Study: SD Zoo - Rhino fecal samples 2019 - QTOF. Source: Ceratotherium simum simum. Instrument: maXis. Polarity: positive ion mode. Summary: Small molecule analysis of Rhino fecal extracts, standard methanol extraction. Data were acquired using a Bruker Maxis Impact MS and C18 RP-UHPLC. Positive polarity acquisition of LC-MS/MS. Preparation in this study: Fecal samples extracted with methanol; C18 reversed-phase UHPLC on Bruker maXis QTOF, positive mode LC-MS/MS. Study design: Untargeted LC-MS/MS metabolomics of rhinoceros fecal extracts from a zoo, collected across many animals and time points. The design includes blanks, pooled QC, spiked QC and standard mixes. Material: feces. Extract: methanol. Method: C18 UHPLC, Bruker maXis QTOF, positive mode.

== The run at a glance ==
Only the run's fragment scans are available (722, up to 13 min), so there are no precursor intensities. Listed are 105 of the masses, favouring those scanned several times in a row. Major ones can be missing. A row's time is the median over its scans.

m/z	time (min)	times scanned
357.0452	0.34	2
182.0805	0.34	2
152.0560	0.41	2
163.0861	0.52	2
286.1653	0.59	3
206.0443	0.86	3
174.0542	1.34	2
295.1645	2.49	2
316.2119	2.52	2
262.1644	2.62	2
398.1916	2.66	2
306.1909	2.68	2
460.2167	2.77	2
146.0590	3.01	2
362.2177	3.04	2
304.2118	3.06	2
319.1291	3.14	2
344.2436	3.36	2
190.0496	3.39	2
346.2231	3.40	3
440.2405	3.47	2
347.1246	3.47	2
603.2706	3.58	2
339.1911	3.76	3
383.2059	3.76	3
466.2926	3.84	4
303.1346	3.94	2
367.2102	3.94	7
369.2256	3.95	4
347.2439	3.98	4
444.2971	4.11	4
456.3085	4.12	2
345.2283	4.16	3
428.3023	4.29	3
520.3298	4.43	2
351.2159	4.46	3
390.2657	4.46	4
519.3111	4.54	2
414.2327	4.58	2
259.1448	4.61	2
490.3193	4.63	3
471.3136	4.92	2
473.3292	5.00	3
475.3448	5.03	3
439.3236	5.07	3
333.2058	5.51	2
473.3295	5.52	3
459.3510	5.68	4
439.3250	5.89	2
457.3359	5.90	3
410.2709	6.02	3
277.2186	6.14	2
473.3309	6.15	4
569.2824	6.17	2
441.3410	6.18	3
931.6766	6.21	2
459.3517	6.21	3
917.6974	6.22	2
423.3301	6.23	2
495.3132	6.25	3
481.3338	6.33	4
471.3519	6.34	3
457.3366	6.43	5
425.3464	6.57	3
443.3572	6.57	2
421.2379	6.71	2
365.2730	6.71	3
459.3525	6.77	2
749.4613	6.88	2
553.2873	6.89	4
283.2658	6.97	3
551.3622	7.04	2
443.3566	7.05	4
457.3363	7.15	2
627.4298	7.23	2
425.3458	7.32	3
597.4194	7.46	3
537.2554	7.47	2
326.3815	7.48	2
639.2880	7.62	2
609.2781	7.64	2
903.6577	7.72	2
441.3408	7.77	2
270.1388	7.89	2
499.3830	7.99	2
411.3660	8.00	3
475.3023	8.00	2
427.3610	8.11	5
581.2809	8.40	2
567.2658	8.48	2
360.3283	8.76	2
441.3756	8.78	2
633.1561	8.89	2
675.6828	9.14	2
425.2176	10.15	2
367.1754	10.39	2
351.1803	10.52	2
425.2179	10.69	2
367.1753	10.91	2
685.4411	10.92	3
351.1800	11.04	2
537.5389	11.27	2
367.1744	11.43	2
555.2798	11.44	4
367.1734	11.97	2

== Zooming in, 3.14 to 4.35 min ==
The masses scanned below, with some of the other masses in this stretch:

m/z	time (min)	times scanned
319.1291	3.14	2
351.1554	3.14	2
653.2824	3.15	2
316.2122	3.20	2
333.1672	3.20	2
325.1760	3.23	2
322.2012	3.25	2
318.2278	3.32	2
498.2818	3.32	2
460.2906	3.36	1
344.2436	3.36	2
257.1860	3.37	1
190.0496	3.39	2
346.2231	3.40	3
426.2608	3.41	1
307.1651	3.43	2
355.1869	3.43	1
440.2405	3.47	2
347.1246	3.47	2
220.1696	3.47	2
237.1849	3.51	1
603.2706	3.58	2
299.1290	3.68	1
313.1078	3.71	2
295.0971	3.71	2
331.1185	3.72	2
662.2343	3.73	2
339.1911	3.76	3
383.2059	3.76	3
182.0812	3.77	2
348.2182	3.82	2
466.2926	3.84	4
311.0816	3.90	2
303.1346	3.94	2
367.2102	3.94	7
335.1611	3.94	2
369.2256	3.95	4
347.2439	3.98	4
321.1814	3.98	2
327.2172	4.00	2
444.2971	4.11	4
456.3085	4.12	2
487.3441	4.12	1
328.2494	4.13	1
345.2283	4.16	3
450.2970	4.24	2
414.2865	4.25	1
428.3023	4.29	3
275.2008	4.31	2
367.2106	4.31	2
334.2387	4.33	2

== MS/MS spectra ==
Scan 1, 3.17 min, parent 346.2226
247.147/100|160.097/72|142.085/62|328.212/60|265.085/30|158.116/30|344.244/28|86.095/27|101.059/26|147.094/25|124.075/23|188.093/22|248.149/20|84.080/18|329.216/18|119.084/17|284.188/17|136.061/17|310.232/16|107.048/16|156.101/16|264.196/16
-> Tentative composition C17H32NO6+. A better scan would help confirm this. Estimated probability 0.78.
Peak formulas, by exact mass:
  84.080 = C5H10N+
  86.095 = C5H12N+
  101.059 = C5H9O2+
  107.048 = C7H7O+
  119.084 = C9H11+
  124.075 = C7H10NO+
  136.061 = C4H10NO4+
  142.085 = C7H12NO2+
  156.101 = C8H14NO2+ (loss of C9H18O4)
  158.116 = C8H16NO2+ (loss of C9H16O4)
  160.097 = C7H14NO3+ (loss of C10H18O3)
  188.093 = C8H14NO4+ (loss of C9H18O2)
  264.196 = C16H26NO2+
  328.212 = C17H30NO5+ (loss of H2O)

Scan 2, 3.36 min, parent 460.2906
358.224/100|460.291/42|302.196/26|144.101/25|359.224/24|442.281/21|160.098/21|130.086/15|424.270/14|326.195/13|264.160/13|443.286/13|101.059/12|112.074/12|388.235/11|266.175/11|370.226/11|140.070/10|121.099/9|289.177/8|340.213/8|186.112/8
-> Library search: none. Formula: undetermined. Losses from the precursor: H2O to 442.281, 2 H2O to 424.270.

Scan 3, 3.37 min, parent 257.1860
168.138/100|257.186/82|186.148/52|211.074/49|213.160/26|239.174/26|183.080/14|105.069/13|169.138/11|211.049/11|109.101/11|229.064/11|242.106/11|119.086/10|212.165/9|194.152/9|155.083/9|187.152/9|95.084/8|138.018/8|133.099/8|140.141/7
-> Tentative composition C13H25N2O3+. A better scan would help confirm this. Estimated probability 0.73.
Peak formulas, by exact mass:
  95.084 = C7H11+ (loss of C6H14N2O3)
  105.069 = C8H9+
  109.101 = C8H13+ (loss of C5H12N2O3)
  119.086 = C9H11+
  155.083 = C7H11N2O2+ (loss of C6H14O)
  168.138 = C10H18NO+ (loss of C3H7NO2)
  186.148 = C10H20NO2+ (loss of C3H5NO)
  194.152 = C12H20NO+ (loss of CH5NO2)
  212.165 = C12H22NO2+ (loss of CH3NO)
  213.160 = C11H21N2O2+ (loss of C2H4O)
  239.174 = C13H23N2O2+ (loss of H2O)
  257.186 = C13H25N2O3+ (precursor)

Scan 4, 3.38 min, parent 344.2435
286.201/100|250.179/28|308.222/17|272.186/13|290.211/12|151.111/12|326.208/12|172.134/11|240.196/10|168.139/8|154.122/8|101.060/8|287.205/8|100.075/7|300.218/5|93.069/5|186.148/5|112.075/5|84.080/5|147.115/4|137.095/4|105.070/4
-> Tentative composition C18H34NO5+. Estimated probability 0.65.
Peak formulas, by exact mass:
  84.080 = C5H10N+
  93.069 = C7H9+
  100.075 = C5H10NO+
  101.060 = C5H9O2+
  105.070 = C8H9+
  112.075 = C6H10NO+
  137.095 = C9H13O+
  147.115 = C11H15+
  151.111 = C10H15O+ (loss of C8H19NO4)
  154.122 = C9H16NO+ (loss of C9H18O4)
  168.139 = C10H18NO+ (loss of C8H16O4)
  172.134 = C9H18NO2+ (loss of C9H16O3)
  186.148 = C10H20NO2+ (loss of C8H14O3)
  240.196 = C14H26NO2+ (loss of C4H8O3)
  250.179 = C15H24NO2+
  272.186 = C14H26NO4+ (loss of C4H8O)
  286.201 = C15H28NO4+ (loss of C3H6O)
  290.211 = C18H28NO2+ (loss of 3 H2O)
  300.218 = C16H30NO4+ (loss of C2H4O)
  308.222 = C18H30NO3+ (loss of 2 H2O)

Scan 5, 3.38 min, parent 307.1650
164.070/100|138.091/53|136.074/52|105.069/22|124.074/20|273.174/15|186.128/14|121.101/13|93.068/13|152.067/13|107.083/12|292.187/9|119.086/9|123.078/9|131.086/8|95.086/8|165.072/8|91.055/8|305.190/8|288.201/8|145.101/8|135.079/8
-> Tentative composition C16H23N2O4+. A better scan would help confirm this. Estimated probability 0.78.
Peak formulas, by exact mass:
  91.055 = C7H7+
  93.068 = C7H9+
  95.086 = C7H11+
  105.069 = C8H9+
  107.083 = C3H11N2O2+
  119.086 = C9H11+ (loss of C7H12N2O4)
  121.101 = C9H13+ (loss of C7H10N2O4)
  123.078 = C3H11N2O3+ (loss of C13H12O)
  124.074 = C7H10NO+ (loss of C9H13NO3)
  131.086 = C10H11+ (loss of C6H12N2O4)
  135.079 = C9H11O+ (loss of C7H12N2O3)
  136.074 = C8H10NO+ (loss of C8H13NO3)
  138.091 = C8H12NO+ (loss of C8H11NO3)
  145.101 = C11H13+ (loss of C5H10N2O4)
  164.070 = C9H10NO2+ (loss of C7H13NO2)
  186.128 = C13H16N+ (loss of C3H7NO4)

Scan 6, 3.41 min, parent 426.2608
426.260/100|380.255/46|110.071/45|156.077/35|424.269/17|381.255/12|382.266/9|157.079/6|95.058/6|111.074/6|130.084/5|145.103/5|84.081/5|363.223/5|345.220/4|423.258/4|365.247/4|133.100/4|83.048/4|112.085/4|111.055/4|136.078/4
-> Ion C21H36N3O6+, likely [M+H]+ of C21H35N3O6; structure open. A better scan would help confirm this. Estimated probability 0.82.
Peak formulas, by exact mass:
  83.048 = C5H7O+
  84.081 = C5H10N+
  95.058 = C5H7N2+
  110.071 = C5H8N3+
  111.055 = C5H7N2O+
  112.085 = C5H10N3+
  130.084 = C6H12NO2+
  133.100 = C10H13+
  145.103 = C11H13+
  156.077 = C6H10N3O2+
  363.223 = C20H31N2O4+ (loss of CH5NO2)
  380.255 = C20H34N3O4+ (loss of CH2O2)
  382.266 = C20H36N3O4+ (loss of CO2)
  426.260 = C21H36N3O6+ (precursor)

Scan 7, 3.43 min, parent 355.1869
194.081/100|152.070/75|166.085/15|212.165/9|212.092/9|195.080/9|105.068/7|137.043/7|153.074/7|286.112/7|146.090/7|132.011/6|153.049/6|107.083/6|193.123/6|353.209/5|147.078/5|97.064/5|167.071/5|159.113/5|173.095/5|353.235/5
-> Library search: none. Candidate ion formulas, none certain: C17H27N2O6+ 0.10.

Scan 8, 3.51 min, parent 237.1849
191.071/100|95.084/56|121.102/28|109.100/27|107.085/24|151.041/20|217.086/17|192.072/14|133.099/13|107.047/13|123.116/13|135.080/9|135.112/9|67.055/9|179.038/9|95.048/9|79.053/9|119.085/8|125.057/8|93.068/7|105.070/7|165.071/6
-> Tentative composition C15H25O2+. Much of the strong signal is not assigned to this ion.

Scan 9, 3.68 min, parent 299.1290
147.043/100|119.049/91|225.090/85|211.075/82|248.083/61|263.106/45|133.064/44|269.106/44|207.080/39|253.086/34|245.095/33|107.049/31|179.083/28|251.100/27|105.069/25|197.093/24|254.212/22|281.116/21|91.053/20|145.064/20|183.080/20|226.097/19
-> Ion C18H19O4+, likely [M+H]+ of C18H18O4; structure open. Estimated probability 0.74.
Peak formulas, by exact mass:
  91.053 = C7H7+
  105.069 = C8H9+ (loss of C10H10O4)
  107.049 = C7H7O+ (loss of C11H12O3)
  119.049 = C8H7O+ (loss of C10H12O3)
  133.064 = C9H9O+ (loss of C9H10O3)
  145.064 = C10H9O+ (loss of C8H10O3)
  147.043 = C9H7O2+ (loss of C9H12O2)
  183.080 = C13H11O+ (loss of C5H8O3)
  197.093 = C14H13O+ (loss of C4H6O3)
  207.080 = C15H11O+ (loss of C3H8O3)
  211.075 = C14H11O2+ (loss of C4H8O2)
  225.090 = C15H13O2+ (loss of C3H6O2)
  245.095 = C18H13O+ (loss of 3 H2O)
  253.086 = C16H13O3+ (loss of C2H6O)
  263.106 = C18H15O2+ (loss of 2 H2O)
  281.116 = C18H17O3+ (loss of H2O)

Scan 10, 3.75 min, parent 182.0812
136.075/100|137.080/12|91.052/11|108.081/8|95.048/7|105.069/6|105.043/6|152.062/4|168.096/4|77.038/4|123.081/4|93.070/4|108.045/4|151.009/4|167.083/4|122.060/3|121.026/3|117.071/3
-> Ion C9H12NO3+, likely [M+H]+ of C9H11NO3; structure open. Estimated probability 0.89.
Peak formulas, by exact mass:
  91.052 = C7H7+ (loss of C2H5NO3)
  95.048 = C6H7O+ (loss of C3H5NO2)
  105.069 = C8H9+ (loss of CH3NO3)
  108.081 = C7H10N+ (loss of C2H2O3)
  136.075 = C8H10NO+ (loss of CH2O2)

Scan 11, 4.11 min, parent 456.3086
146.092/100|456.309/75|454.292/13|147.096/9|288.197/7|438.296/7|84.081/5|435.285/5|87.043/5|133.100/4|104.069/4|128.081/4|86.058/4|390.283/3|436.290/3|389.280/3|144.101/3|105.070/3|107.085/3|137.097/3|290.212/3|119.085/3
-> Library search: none. Candidate ion formulas, none certain: C28H42NO4+ 0.88. Under C28H42NO4+: assigned product ions: 438.296 C28H40NO3+, 288.197 C18H26NO2+, 87.043 C4H7O2+, 84.081 C5H10N+.

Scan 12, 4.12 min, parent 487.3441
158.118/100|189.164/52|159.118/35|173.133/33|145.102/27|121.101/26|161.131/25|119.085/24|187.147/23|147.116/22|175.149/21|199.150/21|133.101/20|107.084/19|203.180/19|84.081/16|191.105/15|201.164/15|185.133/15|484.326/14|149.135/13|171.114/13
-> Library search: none. Formula: undetermined. Small ions: 121.101 C9H13+, 84.081 C5H10N+. Often a marker: 84.081 (lysine or pipecolate immonium); isomers are possible.

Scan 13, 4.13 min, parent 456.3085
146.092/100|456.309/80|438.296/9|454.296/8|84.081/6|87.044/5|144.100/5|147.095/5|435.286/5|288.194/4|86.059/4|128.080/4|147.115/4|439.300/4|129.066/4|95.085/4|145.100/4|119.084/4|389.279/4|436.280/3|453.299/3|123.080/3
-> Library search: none. Candidate ion formulas, none certain: C21H47NO7P+ 0.71; C23H42N3O6+ 0.12. If right, neutral C21H46NO7P, [M+H]+. Under C21H47NO7P+: assigned ions: 438.296 C21H45NO6P+, 147.115 C11H15+, 144.100 C7H14NO2+, 87.044 C4H7O2+, 86.059 C4H8NO+, 84.081 C5H10N+.

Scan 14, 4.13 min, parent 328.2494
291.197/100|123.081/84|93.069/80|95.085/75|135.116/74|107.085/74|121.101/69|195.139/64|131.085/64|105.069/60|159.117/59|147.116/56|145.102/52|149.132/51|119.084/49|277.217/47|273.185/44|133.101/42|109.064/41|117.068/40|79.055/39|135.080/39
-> Tentative composition C18H34NO4+. Estimated probability 0.59.
Peak formulas, by exact mass:
  79.055 = C6H7+
  93.069 = C7H9+
  95.085 = C7H11+
  105.069 = C8H9+
  107.085 = C8H11+
  109.064 = C7H9O+
  117.068 = C9H9+
  119.084 = C9H11+
  121.101 = C9H13+
  123.081 = C8H11O+
  131.085 = C10H11+
  133.101 = C10H13+
  135.080 = C9H11O+
  135.116 = C10H15+ (loss of C8H19NO4)
  145.102 = C11H13+
  147.116 = C11H15+
  149.132 = C11H17+ (loss of C7H17NO4)
  159.117 = C12H15+
  195.139 = C12H19O2+ (loss of C6H15NO2)

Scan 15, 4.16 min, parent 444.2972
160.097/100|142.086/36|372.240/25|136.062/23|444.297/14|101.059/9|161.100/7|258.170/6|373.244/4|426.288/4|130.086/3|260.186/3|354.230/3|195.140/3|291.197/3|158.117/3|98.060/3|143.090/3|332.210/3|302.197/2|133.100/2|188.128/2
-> The ion is C23H42NO7+. A better scan would help confirm this. Estimated probability 0.92.
Peak formulas, by exact mass:
  101.059 = C5H9O2+
  136.062 = C4H10NO4+
  142.086 = C7H12NO2+
  160.097 = C7H14NO3+
  258.170 = C13H24NO4+ (loss of C10H18O3)
  372.240 = C19H34NO6+ (loss of C4H8O)
  444.297 = C23H42NO7+ (precursor)

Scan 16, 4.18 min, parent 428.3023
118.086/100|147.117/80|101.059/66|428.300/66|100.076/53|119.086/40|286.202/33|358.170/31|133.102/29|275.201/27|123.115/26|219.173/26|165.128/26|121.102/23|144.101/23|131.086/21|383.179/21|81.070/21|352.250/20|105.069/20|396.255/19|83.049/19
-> Tentative composition C23H42NO6+. Estimated probability 0.57.
Peak formulas, by exact mass:
  81.070 = C6H9+
  83.049 = C5H7O+
  100.076 = C5H10NO+
  101.059 = C5H9O2+
  105.069 = C8H9+
  118.086 = C5H12NO2+
  121.102 = C9H13+
  123.115 = C9H15+
  131.086 = C10H11+
  133.102 = C10H13+
  144.101 = C7H14NO2+
  147.117 = C11H15+
  165.128 = C11H17O+
  219.173 = C15H23O+
  286.202 = C15H28NO4+ (loss of C8H14O2)
  352.250 = C20H34NO4+ (loss of C3H8O2)
  428.300 = C23H42NO6+ (precursor)

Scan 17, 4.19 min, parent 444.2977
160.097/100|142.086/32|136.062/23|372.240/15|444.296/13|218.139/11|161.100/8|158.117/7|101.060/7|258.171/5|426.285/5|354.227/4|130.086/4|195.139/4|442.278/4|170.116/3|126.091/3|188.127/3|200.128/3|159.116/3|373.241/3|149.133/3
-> Tentative composition C23H42NO7+. A better scan would help confirm this. Estimated probability 0.89.
Peak formulas, by exact mass:
  101.060 = C5H9O2+
  136.062 = C4H10NO4+
  142.086 = C7H12NO2+
  158.117 = C8H16NO2+
  160.097 = C7H14NO3+
  218.139 = C10H20NO4+
  258.171 = C13H24NO4+ (loss of C10H18O3)
  372.240 = C19H34NO6+ (loss of C4H8O)
  426.285 = C23H40NO6+ (loss of H2O)
  444.296 = C23H42NO7+ (precursor)

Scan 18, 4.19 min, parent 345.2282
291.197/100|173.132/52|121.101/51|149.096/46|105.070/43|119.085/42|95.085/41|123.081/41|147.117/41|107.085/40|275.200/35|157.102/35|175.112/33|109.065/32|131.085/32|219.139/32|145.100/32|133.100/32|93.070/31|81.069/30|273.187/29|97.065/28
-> Ion C18H33O6+, likely [M+H]+ of C18H32O6; structure open. Estimated probability 0.93.
Peak formulas, by exact mass:
  81.069 = C6H9+
  93.070 = C7H9+
  95.085 = C7H11+
  97.065 = C6H9O+
  105.070 = C8H9+
  107.085 = C8H11+
  109.065 = C7H9O+
  119.085 = C9H11+
  121.101 = C9H13+
  123.081 = C8H11O+
  131.085 = C10H11+
  133.100 = C10H13+
  145.100 = C11H13+
  147.117 = C11H15+
  149.096 = C10H13O+
  157.102 = C12H13+
  173.132 = C13H17+
  175.112 = C12H15O+
  273.187 = C18H25O2+
  291.197 = C18H27O3+ (loss of 3 H2O)
Ranked candidates for C18H32O6 [M+H]+:
  delta14-9-PhytoF, CCC(O)C=CC(O)C1CC(O)C(CCCCCCCC(=O)O)O1 8%
  FA 18:2+4O, CCC(O)C1CC(O)C(C=CC(O)CCCCCCCC(=O)O)O1 5%
  delta14-10-PhytoF, CCC(O)C=CC1OC(C(O)CCCCCCCC(=O)O)CC1O 4%
  other 83%

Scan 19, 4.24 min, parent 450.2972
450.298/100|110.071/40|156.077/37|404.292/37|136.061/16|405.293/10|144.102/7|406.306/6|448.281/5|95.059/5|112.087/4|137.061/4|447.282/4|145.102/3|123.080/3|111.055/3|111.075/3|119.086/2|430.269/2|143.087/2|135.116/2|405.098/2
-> Ion C24H40N3O5+, likely [M+H]+ of C24H39N3O5; structure open. Estimated probability 0.77. Class: Carboxylic acids and derivatives.
Peak formulas, by exact mass:
  95.059 = C5H7N2+
  110.071 = C5H8N3+
  111.055 = C5H7N2O+
  112.087 = C5H10N3+
  119.086 = C9H11+
  123.080 = C8H11O+
  135.116 = C10H15+
  136.061 = C4H10NO4+
  144.102 = C7H14NO2+
  145.102 = C11H13+
  156.077 = C6H10N3O2+
  404.292 = C23H38N3O3+ (loss of CH2O2)
  406.306 = C23H40N3O3+ (loss of CO2)
  450.298 = C24H40N3O5+ (precursor)

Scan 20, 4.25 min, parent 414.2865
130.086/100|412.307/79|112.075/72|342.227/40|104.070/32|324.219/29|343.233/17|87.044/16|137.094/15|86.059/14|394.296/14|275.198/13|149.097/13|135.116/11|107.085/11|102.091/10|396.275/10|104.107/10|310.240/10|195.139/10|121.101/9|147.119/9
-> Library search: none. Formula: undetermined. Small ions: 104.107 C5H14NO+, 104.070 C4H10NO2+, 87.044 C4H7O2+, 86.059 C4H8NO+.

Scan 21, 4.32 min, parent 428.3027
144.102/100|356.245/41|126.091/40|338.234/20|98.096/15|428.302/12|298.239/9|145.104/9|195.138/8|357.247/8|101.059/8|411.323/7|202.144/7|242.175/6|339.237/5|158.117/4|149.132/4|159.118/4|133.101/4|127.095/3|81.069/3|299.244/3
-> Tentative composition C23H42NO6+. A better scan would help confirm this. Estimated probability 0.76.
Peak formulas, by exact mass:
  98.096 = C6H12N+
  101.059 = C5H9O2+
  126.091 = C7H12NO+
  144.102 = C7H14NO2+
  149.132 = C11H17+
  158.117 = C8H16NO2+
  195.138 = C12H19O2+
  202.144 = C10H20NO3+
  242.175 = C13H24NO3+ (loss of C10H18O3)
  298.239 = C17H32NO3+ (loss of C6H10O3)
  338.234 = C19H32NO4+ (loss of C4H10O2)
  356.245 = C19H34NO5+ (loss of C4H8O)
  428.302 = C23H42NO6+ (precursor)
Ranked candidates for C23H41NO6 [M+H]+:
  CCCCCCC(CCCCCC(C(=O)O)C(=O)O)COC(=O)C1CCN(C)CC1 10%
  other 90%

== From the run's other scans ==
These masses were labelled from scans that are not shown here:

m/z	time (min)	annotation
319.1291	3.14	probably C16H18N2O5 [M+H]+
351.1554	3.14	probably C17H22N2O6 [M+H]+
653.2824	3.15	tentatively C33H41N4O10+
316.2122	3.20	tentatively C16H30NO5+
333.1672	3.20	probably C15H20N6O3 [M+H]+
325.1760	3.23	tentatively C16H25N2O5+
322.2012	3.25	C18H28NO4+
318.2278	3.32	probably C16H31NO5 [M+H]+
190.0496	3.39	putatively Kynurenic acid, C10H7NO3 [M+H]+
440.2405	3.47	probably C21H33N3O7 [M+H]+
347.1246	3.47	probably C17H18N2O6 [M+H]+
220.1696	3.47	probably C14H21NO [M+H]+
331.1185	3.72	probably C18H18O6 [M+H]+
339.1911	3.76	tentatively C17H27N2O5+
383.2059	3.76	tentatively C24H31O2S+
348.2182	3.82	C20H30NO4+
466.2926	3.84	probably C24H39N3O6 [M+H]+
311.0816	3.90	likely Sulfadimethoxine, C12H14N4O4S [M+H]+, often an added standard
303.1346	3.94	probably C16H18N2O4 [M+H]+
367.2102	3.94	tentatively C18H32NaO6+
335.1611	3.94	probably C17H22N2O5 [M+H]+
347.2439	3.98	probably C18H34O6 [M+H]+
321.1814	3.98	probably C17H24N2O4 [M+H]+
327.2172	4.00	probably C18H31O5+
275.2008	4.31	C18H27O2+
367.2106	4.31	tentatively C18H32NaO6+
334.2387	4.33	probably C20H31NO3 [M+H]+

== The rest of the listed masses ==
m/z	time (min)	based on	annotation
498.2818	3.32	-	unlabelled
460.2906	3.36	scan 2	unlabelled
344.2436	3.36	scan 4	tentatively C18H34NO5+
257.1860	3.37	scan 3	tentatively C13H25N2O3+
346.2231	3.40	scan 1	tentatively C17H32NO6+
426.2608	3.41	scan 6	probably C21H35N3O6 [M+H]+
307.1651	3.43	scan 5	tentatively C16H23N2O4+
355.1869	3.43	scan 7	unlabelled
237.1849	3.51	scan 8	tentatively C15H25O2+ (the spectrum may be mixed)
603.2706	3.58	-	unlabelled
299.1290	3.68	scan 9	probably C18H18O4 [M+H]+
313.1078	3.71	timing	probably [M+H-H2O]+ of the molecule that gives 331.1185 (C18H18O6)
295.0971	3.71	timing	probably [M+H-2H2O]+ of the molecule that gives 331.1185 (C18H18O6)
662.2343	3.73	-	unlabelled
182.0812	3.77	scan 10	probably C9H11NO3 [M+H]+
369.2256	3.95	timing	probably [M+Na]+ of the molecule that gives 347.2439 (C18H34O6)
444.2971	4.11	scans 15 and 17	probably C23H42NO7+
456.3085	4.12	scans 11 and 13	unlabelled
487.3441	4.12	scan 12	unlabelled
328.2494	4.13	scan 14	tentatively C18H34NO4+
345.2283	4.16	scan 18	probably C18H32O6 [M+H]+
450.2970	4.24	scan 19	probably C24H39N3O5 [M+H]+
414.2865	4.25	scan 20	unlabelled
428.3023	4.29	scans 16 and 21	tentatively C23H42NO6+

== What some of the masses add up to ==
- At 3.72 min, 3 masses probably come from one molecule, C18H18O6: 331.1185 [M+H]+, 313.1078 [M+H-H2O]+ and 295.0971 [M+H-2H2O]+.
- At 3.98 min, 2 masses probably come from one molecule, C18H34O6: 347.2439 [M+H]+ and 369.2256 [M+Na]+.